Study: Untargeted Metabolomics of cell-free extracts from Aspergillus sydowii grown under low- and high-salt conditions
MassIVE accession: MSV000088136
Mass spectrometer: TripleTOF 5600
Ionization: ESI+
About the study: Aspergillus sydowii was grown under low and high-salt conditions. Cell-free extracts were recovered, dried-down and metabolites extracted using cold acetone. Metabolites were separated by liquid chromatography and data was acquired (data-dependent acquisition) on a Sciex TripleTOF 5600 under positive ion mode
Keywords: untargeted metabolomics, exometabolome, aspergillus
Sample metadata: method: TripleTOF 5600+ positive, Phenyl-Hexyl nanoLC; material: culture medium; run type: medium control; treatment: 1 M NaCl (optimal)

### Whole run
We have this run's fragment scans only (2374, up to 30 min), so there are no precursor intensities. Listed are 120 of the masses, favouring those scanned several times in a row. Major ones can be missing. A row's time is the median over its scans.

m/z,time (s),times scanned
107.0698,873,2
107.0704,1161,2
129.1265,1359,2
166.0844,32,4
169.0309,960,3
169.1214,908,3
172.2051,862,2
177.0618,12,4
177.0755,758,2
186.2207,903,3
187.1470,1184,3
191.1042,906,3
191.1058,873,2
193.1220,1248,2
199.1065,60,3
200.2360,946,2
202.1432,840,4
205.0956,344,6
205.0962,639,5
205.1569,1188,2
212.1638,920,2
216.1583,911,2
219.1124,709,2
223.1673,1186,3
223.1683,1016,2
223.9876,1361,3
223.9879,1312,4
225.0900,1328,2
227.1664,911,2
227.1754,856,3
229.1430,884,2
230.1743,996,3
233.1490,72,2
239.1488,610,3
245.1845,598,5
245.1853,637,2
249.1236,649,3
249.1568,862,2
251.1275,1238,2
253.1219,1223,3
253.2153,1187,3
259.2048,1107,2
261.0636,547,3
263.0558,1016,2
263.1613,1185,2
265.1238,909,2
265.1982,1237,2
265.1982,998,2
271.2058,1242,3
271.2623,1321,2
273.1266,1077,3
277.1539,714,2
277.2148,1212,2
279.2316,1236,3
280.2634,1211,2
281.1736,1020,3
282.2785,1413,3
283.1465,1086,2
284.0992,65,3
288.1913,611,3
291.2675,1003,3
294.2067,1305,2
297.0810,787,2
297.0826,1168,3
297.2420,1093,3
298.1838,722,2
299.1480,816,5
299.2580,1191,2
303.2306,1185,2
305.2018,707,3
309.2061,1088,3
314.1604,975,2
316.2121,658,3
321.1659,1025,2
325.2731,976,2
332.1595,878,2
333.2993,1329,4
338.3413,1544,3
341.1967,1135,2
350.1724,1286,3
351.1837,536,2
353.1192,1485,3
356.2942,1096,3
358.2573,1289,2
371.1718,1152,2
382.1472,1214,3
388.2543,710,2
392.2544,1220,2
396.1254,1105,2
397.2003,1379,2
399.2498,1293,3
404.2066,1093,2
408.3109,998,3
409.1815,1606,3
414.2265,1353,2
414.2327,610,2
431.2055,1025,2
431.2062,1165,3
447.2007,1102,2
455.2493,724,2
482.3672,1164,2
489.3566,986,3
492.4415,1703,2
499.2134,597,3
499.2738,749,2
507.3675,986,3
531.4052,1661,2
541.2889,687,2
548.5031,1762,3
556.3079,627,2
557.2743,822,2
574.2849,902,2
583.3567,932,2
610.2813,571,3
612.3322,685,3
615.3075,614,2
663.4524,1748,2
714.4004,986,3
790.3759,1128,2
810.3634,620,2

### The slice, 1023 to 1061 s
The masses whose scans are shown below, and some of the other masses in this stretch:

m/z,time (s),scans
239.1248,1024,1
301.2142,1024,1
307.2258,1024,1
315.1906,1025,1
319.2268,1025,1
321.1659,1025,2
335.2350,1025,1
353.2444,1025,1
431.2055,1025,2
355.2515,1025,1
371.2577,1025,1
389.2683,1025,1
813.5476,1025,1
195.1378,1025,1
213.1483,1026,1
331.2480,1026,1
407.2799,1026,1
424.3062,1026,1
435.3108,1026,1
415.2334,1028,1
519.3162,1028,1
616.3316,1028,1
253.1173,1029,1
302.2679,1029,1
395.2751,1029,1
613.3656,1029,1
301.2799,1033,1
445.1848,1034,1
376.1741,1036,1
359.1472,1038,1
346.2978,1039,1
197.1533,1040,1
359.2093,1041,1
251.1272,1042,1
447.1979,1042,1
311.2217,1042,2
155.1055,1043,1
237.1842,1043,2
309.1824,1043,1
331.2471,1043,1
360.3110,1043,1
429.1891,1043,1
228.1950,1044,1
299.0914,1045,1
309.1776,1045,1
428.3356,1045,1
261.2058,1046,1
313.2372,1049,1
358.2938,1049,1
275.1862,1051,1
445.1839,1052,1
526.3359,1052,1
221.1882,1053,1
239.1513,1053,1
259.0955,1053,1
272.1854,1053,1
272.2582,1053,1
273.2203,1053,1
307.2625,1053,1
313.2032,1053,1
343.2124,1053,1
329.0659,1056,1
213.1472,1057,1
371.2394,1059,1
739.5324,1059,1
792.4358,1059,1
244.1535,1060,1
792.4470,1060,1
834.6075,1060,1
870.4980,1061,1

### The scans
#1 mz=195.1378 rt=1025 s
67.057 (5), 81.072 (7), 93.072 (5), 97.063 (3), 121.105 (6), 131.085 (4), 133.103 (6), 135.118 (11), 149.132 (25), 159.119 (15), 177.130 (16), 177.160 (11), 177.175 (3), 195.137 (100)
The ion is C12H19O2+. A better scan would help confirm this.

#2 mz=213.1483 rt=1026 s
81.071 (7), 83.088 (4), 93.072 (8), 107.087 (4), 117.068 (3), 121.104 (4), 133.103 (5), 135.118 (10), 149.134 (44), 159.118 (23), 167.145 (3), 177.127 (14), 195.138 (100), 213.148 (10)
Ion C12H21O3+, likely [M+H]+ of C12H20O3; structure open.
Assigned peaks:
81.071 = C6H9+
133.103 = C10H13+
135.118 = C10H15+ loss of C2H6O3
149.134 = C11H17+ loss of CH2O2 + H2O
159.118 = C12H15+ loss of 3 H2O
177.127 = C12H17O+ loss of 2 H2O
195.138 = C12H19O2+ loss of H2O
213.148 = C12H21O3+ (precursor)
Chance of each structure:
Dodecanedioic acid, O=C(O)CCCCCCCCCCC(=O)O as [M+H-H2O]+ (0.17)
oxacyclotridecane-2,9-dione, O=C1CCCCCCC(=O)OCCCC1 as [M+H]+ (0.05)
not listed (0.78)

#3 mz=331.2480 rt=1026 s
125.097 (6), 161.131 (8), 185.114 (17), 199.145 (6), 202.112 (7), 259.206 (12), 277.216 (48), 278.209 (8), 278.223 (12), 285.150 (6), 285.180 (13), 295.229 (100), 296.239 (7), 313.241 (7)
Ion C18H35O5+, likely [M+H]+ of C18H34O5; structure open. Class: Fatty Acyls.
Assigned peaks:
125.097 = C8H13O+
259.206 = C18H27O+
277.216 = C18H29O2+ loss of 3 H2O
295.229 = C18H31O3+ loss of 2 H2O
313.241 = C18H33O4+ loss of H2O

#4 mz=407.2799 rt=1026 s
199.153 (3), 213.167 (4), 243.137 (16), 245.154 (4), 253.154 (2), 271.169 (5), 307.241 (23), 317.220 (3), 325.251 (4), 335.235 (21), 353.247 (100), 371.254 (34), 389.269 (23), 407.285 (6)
Formula C24H38O5, ion [M+H]+. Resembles 3-alpha-7-beta-12-keto (CC(CCC(=O)O)C1CCC2C3C(O)CC4CC(O)CCC4(C)C3CC(=O)C12C) but not peak for peak; possibly an isomer. The isomer 7-Ketodeoxycholic acid (CC(CCC(=O)O)C1CCC2C3C(=O)CC4CC(O)CCC4(C)C3CC(O)C12C) fits about as well. (Lipids and lipid-like molecules / Steroids and steroid derivatives).
Assigned peaks:
245.154 = C16H21O2+
307.241 = C23H31+
325.251 = C23H33O+
335.235 = C24H31O+
353.247 = C24H33O2+ loss of 3 H2O
371.254 = C24H35O3+ loss of 2 H2O
389.269 = C24H37O4+ loss of H2O

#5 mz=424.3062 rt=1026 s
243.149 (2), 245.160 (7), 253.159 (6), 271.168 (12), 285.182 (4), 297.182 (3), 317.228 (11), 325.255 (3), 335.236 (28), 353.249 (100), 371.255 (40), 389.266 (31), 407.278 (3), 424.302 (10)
Appears at about the same time as scan 4, and together they fit one molecule, C24H38O5, as [M+H]+ there and [M+NH4]+ here. Without that clue: Tentatively 7-Ketodeoxycholic acid, CC(CCC(=O)O)C1CCC2C3C(=O)CC4CC(O)CCC4(C)C3CC(O)C12C (C24H38O5, [M+NH4]+). Class: Steroids and steroid derivatives.
Assigned peaks:
335.236 = C24H31O+
353.249 = C24H33O2+
371.255 = C24H35O3+ loss of 2 H2O + NH3
389.266 = C24H37O4+ loss of H2O + NH3
424.302 = C24H42NO5+ (precursor)
Chance of each structure for C24H38O5 [M+NH4]+:
7-Ketodeoxycholic acid, CC(CCC(=O)O)C1CCC2C3C(=O)CC4CC(O)CCC4(C)C3CC(O)C12C (0.63)
not listed (0.37)

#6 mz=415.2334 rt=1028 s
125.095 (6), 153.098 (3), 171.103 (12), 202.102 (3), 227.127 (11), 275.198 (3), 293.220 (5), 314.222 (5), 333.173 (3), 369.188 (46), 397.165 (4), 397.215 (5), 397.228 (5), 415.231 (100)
Tentative formulas, best first: C22H31N4O4+, score 0.09.

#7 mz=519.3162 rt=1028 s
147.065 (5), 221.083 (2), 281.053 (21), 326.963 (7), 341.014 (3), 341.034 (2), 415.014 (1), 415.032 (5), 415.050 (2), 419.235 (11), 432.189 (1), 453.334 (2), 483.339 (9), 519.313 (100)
Likely siloxane background ion.

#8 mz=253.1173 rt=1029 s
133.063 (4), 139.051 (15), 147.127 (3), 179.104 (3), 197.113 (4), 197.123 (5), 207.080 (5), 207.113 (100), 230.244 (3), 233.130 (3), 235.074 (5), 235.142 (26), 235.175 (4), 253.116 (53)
Ion formula probably C12H17N2O4+.
Assigned peaks:
133.063 = C9H9O+
139.051 = C6H7N2O2+
207.113 = C11H15N2O2+ loss of CH2O2
253.116 = C12H17N2O4+ (precursor)

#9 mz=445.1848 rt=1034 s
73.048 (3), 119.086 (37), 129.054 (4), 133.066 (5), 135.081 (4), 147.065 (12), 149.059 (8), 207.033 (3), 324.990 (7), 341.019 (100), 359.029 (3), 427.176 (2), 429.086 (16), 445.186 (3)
Likely siloxane background ion.

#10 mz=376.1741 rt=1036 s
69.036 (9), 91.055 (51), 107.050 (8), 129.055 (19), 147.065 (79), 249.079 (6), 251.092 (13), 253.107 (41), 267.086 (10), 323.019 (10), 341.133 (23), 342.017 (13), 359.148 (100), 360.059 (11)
Ion C20H26NO6+, likely [M+NH4]+ of C20H22O6; structure open.
Assigned peaks:
91.055 = C7H7+
107.050 = C7H7O+
129.055 = C6H9O3+
147.065 = C6H11O4+
249.079 = C13H13O5+
251.092 = C13H15O5+
253.107 = C13H17O5+
267.086 = C13H15O6+
359.148 = C20H23O6+ loss of NH3
Chance of each structure for C20H22O6 [M+NH4]+:
OCC(O)C1OC(c2ccccc2)OC2COC(c3ccccc3)OC21 (0.16)
OCC1OC(c2ccccc2)OC2COC(c3ccccc3)OC2C1O (0.06)
OCC1OC(c2ccccc2)OCC2OC(c3ccccc3)OC2C1O (0.05)
OC1COC(c2ccccc2)OCC2OC(c3ccccc3)OC2C1O (0.05)
OCC1OC(c2ccccc2)OC2C(CO)OC(c3ccccc3)OC12 (0.04)
not listed (0.64)

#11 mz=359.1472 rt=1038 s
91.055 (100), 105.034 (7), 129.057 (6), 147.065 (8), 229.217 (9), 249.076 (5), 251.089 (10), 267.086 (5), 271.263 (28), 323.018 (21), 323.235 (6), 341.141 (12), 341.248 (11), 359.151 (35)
Appears at about the same time as scan 10, and the two masses fit one molecule, C20H22O6, as [M+NH4]+ there and [M+H]+ here. So this ion is probably C20H23O6+.
Assigned peaks:
91.055 = C7H7+
105.034 = C7H5O+
129.057 = C6H9O3+
147.065 = C6H11O4+
249.076 = C13H13O5+
251.089 = C13H15O5+
267.086 = C13H15O6+ loss of C7H8
341.141 = C20H21O5+ loss of H2O
359.151 = C20H23O6+ (precursor)
Chance of each structure for C20H22O6 [M+H]+:
OCC(O)C1OC(c2ccccc2)OC2COC(c3ccccc3)OC21 (0.29)
OCC1OC(c2ccccc2)OC2C(CO)OC(c3ccccc3)OC12 (0.18)
OC1C(OCc2ccccc2)OC2COC(c3ccccc3)OC2C1O (0.09)
not listed (0.44)

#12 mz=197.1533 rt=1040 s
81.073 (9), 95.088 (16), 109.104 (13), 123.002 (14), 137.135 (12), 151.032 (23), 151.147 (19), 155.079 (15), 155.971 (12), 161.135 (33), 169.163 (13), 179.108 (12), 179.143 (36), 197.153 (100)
The ion is C12H21O2+.

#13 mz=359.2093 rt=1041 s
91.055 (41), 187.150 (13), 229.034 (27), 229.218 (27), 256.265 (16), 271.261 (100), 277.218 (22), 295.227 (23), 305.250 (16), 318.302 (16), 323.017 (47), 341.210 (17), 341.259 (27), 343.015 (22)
No confident match or formula.

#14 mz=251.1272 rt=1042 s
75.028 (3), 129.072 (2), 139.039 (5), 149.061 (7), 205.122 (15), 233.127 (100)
Ion C14H19O4+, likely [M+H]+ of C14H18O4; structure open. Some main peaks are unassigned, so the spectrum may be mixed.

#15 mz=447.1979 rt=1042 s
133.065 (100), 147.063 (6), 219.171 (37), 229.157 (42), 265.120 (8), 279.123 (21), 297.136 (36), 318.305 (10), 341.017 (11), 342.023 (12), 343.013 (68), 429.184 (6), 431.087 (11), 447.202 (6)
Ion formula probably C24H31O8+.
Assigned peaks:
133.065 = C9H9O+
229.157 = C16H21O+
265.120 = C18H17O2+
279.123 = C15H19O5+
297.136 = C15H21O6+
447.202 = C24H31O8+ (precursor)

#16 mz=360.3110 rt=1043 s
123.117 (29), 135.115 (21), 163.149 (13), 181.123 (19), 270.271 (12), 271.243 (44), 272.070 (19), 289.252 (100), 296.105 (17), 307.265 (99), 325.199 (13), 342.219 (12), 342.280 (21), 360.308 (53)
Tentative formulas, best first: C20H42NO4+, score 0.63. Assuming C20H42NO4+: assigned product ions: 307.265 C20H35O2+, 289.252 C20H33O+, 271.243 C20H31+, 181.123 C11H17O2+, 163.149 C12H19+, 123.117 C9H15+.

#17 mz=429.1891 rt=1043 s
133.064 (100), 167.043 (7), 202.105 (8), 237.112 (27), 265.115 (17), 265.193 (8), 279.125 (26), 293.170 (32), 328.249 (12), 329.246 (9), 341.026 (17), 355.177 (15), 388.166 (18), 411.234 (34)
Ion formula probably C24H29O7+. A better scan would help confirm this.
Assigned peaks:
133.064 = C9H9O+
237.112 = C13H17O4+
265.193 = C20H25+
279.125 = C15H19O5+

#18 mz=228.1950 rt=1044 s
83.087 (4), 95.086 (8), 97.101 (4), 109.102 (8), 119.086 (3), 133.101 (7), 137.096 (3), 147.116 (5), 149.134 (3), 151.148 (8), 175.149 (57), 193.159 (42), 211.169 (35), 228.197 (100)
The ion is C13H26NO2+. Class: Fatty Acyls.
Assigned peaks:
83.087 = C6H11+
95.086 = C7H11+
97.101 = C7H13+
109.102 = C8H13+
119.086 = C9H11+
133.101 = C10H13+
147.116 = C11H15+
149.134 = C11H17+
151.148 = C11H19+ loss of C2H7NO2
175.149 = C13H19+ loss of 2 H2O + NH3
193.159 = C13H21O+ loss of H2O + NH3
211.169 = C13H23O2+ loss of NH3
228.197 = C13H26NO2+ (precursor)

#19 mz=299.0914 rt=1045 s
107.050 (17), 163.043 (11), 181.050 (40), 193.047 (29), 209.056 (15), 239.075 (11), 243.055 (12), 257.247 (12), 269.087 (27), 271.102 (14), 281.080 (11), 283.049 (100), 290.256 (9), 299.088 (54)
Ion formula probably C17H15O5+. Some main peaks are unassigned, so the spectrum may be mixed.

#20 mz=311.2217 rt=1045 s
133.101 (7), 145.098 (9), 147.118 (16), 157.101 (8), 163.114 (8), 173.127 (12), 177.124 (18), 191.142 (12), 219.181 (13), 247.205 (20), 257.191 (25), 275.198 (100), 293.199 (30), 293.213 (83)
The ion is C18H31O4+.
Assigned peaks:
133.101 = C10H13+
147.118 = C11H15+
157.101 = C12H13+
163.114 = C11H15O+
191.142 = C13H19O+
247.205 = C17H27O+ loss of CH2O2 + H2O
257.191 = C18H25O+ loss of 3 H2O
275.198 = C18H27O2+ loss of 2 H2O
293.213 = C18H29O3+ loss of H2O

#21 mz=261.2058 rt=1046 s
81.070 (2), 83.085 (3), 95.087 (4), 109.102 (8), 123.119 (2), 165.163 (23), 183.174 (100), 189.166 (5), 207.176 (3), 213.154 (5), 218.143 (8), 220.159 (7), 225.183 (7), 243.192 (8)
Ion C14H29O4+, likely [M+H]+ of C14H28O4; structure open.
Assigned peaks:
95.087 = C7H11+
109.102 = C8H13+
165.163 = C12H21+
183.174 = C12H23O+ loss of C2H6O3
189.166 = C14H21+
225.183 = C14H25O2+ loss of 2 H2O
Chance of each structure for C14H28O4 [M+H]+:
3,11-dihydroxy-6,8-dimethyldodecanoic acid, CC(O)CCC(C)CC(C)CCC(O)CC(=O)O (0.17)
3,14-dihydroxymyristic acid, O=C(O)CC(O)CCCCCCCCCCCO (0.07)
CCCCCCCCCC(O)CC(O)CC(=O)O (in silico) (0.06)
Ipurolic acid, CCCC(O)CCCCCCCC(O)CC(=O)O (0.04)
3,5-dihydroxy-6,8,8-trimethylundecanoic acid, CCCC(C)(C)CC(C)C(O)CC(O)CC(=O)O (0.03)
not listed (0.63)

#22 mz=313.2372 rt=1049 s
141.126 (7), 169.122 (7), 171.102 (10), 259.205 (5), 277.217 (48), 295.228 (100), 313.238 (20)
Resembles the [M+H]+ spectrum of FA 18:3;O (m/z 295.2268); the precursor differs by +H2O. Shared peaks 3, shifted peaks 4. Ion formula C18H33O4+. Most simply water added: a hydrated form, or a less dehydrated ion of the same compound, position undetermined. The formula is firmer than the structure.
Assigned peaks:
169.122 = C10H17O2+
259.205 = C18H27O+ loss of 3 H2O
277.217 = C18H29O2+ loss of 2 H2O
295.228 = C18H31O3+ loss of H2O
313.238 = C18H33O4+ (precursor)

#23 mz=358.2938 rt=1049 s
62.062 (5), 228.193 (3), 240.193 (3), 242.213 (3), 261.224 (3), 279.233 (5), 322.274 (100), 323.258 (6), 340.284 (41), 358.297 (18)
The ion is C20H40NO4+.
Assigned peaks:
279.233 = C18H31O2+
322.274 = C20H36NO2+ loss of 2 H2O
323.258 = C20H35O3+ loss of H2O + NH3
340.284 = C20H38NO3+ loss of H2O
358.297 = C20H40NO4+ (precursor)

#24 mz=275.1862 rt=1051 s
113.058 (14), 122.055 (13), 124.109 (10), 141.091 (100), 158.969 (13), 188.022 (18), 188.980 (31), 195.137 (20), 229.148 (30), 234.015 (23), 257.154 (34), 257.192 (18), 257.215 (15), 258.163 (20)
Mass differences fit NH3 to 258.163.

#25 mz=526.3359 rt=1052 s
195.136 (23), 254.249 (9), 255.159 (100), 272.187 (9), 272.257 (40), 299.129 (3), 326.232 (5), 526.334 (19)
Tentative formulas, best first: C28H48NO8+, score 0.43.

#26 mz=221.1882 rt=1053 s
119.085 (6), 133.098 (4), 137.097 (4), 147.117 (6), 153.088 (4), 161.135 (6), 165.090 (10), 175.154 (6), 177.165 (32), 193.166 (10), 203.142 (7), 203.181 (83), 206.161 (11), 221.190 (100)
The ion is C15H25O+. Class: Prenol lipids.
Assigned peaks:
119.085 = C9H11+
137.097 = C9H13O+ loss of C6H12
147.117 = C11H15+ loss of C4H10O
177.165 = C13H21+ loss of C2H4O
203.181 = C15H23+ loss of H2O
221.190 = C15H25O+ (precursor)
Chance of each structure for C15H24O [M+H]+:
b-Caryophyllene oxide, C=C1CCC2OC2(C)CCC2C1CC2(C)C (0.10)
Nootkatol, C=C(C)C1CCC2=CC(O)CC(C)C2(C)C1 (0.09)
not listed (0.81)

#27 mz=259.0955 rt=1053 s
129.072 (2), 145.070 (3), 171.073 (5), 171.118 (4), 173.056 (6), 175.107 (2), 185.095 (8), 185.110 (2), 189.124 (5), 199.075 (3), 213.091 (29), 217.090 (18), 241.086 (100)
Ion C15H15O4+, likely [M+H]+ of C15H14O4; structure open.
Assigned peaks:
171.118 = C13H15+ loss of C2O4
185.095 = C13H13O+ loss of C2H2O3
213.091 = C14H13O2+ loss of CH2O2
241.086 = C15H13O3+ loss of H2O

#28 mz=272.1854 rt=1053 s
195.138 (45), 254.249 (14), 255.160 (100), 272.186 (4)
The ion is C14H26NO4+.
Assigned peaks:
195.138 = C12H19O2+ loss of C2H7NO2
255.160 = C14H23O4+ loss of NH3
272.186 = C14H26NO4+ (precursor)

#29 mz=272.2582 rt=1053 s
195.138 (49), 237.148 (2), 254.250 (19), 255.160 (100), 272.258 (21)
Ion formula probably C16H34NO2+. Some main peaks are unassigned, so the spectrum may be mixed.

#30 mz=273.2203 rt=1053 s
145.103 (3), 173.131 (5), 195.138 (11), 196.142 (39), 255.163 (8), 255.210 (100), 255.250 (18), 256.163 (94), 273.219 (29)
The ion is C19H29O+.

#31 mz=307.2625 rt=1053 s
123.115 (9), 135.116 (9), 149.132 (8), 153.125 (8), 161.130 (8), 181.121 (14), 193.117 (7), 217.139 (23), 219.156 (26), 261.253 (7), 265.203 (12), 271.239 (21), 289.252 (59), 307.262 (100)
Ion formula probably C20H35O2+.

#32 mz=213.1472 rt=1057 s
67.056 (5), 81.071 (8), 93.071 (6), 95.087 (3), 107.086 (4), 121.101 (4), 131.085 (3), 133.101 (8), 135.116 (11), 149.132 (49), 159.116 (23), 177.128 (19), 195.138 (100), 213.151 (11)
Ion C12H21O3+, likely [M+H]+ of C12H20O3; structure open.
Assigned peaks:
81.071 = C6H9+
93.071 = C7H9+
121.101 = C9H13+ loss of C3H8O3
133.101 = C10H13+
135.116 = C10H15+ loss of C2H6O3
149.132 = C11H17+ loss of CH2O2 + H2O
159.116 = C12H15+ loss of 3 H2O
177.128 = C12H17O+ loss of 2 H2O
195.138 = C12H19O2+ loss of H2O
213.151 = C12H21O3+ (precursor)

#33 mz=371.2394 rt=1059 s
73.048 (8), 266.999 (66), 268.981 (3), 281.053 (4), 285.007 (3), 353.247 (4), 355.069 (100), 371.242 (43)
Likely siloxane background ion.

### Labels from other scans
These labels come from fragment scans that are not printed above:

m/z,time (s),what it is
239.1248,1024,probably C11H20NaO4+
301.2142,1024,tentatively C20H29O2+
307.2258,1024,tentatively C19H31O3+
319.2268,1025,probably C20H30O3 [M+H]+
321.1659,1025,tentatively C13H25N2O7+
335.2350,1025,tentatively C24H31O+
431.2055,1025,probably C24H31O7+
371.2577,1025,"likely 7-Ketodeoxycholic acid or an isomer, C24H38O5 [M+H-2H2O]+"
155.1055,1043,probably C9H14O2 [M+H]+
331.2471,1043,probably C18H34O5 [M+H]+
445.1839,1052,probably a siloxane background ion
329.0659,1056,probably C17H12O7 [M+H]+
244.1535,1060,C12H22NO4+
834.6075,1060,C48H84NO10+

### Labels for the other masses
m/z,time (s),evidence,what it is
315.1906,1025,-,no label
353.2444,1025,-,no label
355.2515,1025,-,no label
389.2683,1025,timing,probably [M+H-H2O]+ of the molecule that gives 371.2577 (likely 7-Ketodeoxycholic acid or an isomer)
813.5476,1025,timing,probably [2M+H]+ of the molecule that gives 371.2577 (likely 7-Ketodeoxycholic acid or an isomer)
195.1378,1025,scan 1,probably C12H19O2+
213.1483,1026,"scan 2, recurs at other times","probably C12H20O3 [M+H]+ (perhaps background, or a peak's tail)"
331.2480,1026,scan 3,probably C18H34O5 [M+H]+
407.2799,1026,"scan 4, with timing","tentatively 3-alpha-7-beta-12-keto or an isomer, C24H38O5 [M+H]+, though it may just be [M+H]+ of the molecule that gives 371.2577 (likely 7-Ketodeoxycholic acid or an isomer)"
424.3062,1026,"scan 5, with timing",probably [M+NH4]+ of the molecule that gives 371.2577 (likely 7-Ketodeoxycholic acid or an isomer)
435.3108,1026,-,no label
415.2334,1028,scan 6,no label
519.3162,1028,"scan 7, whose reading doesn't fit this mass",no label
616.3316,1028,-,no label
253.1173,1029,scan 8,tentatively C12H17N2O4+
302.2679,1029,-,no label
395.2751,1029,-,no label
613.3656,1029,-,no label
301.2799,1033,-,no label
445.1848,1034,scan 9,probably a siloxane background ion
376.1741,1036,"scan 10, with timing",probably [M+NH4]+ of the molecule that gives 359.1472 (C20H22O6)
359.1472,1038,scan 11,probably C20H22O6 [M+H]+
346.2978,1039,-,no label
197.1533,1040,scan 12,probably C12H21O2+
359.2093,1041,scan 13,no label
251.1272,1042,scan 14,probably C14H18O4 [M+H]+ (the spectrum may be mixed)
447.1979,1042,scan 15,tentatively C24H31O8+
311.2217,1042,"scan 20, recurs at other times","C18H31O4+ (perhaps background, or a peak's tail)"
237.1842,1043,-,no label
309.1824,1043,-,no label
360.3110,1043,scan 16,no label
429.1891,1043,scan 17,tentatively C24H29O7+
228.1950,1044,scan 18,C13H26NO2+
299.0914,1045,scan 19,tentatively C17H15O5+ (the spectrum may be mixed)
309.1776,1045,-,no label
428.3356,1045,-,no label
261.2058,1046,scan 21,probably C14H28O4 [M+H]+
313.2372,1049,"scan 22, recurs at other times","C18H33O4+ (perhaps background, or a peak's tail)"
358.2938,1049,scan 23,C20H40NO4+
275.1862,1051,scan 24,no label
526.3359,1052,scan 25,no label
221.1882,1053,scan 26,C15H25O+
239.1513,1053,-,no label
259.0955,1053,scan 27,probably C15H14O4 [M+H]+
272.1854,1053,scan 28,C14H26NO4+
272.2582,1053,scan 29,tentatively C16H34NO2+ (the spectrum may be mixed)
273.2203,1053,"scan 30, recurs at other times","probably C19H29O+ (perhaps background, or a peak's tail)"
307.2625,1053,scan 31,tentatively C20H35O2+
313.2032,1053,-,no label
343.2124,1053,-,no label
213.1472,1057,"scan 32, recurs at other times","probably C12H20O3 [M+H]+ (perhaps background, or a peak's tail)"
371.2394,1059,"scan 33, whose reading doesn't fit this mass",no label
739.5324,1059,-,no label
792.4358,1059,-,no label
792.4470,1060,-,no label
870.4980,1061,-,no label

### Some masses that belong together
- At 1025 s, 4 masses probably come from one molecule, likely 7-Ketodeoxycholic acid or an isomer (C24H38O5): 371.2577 [M+H-2H2O]+, 424.3062 [M+NH4]+, 389.2683 [M+H-H2O]+ and 813.5476 [2M+H]+.
- At 1038 s, 2 masses probably come from one molecule, C20H22O6: 359.1472 [M+H]+ and 376.1741 [M+NH4]+.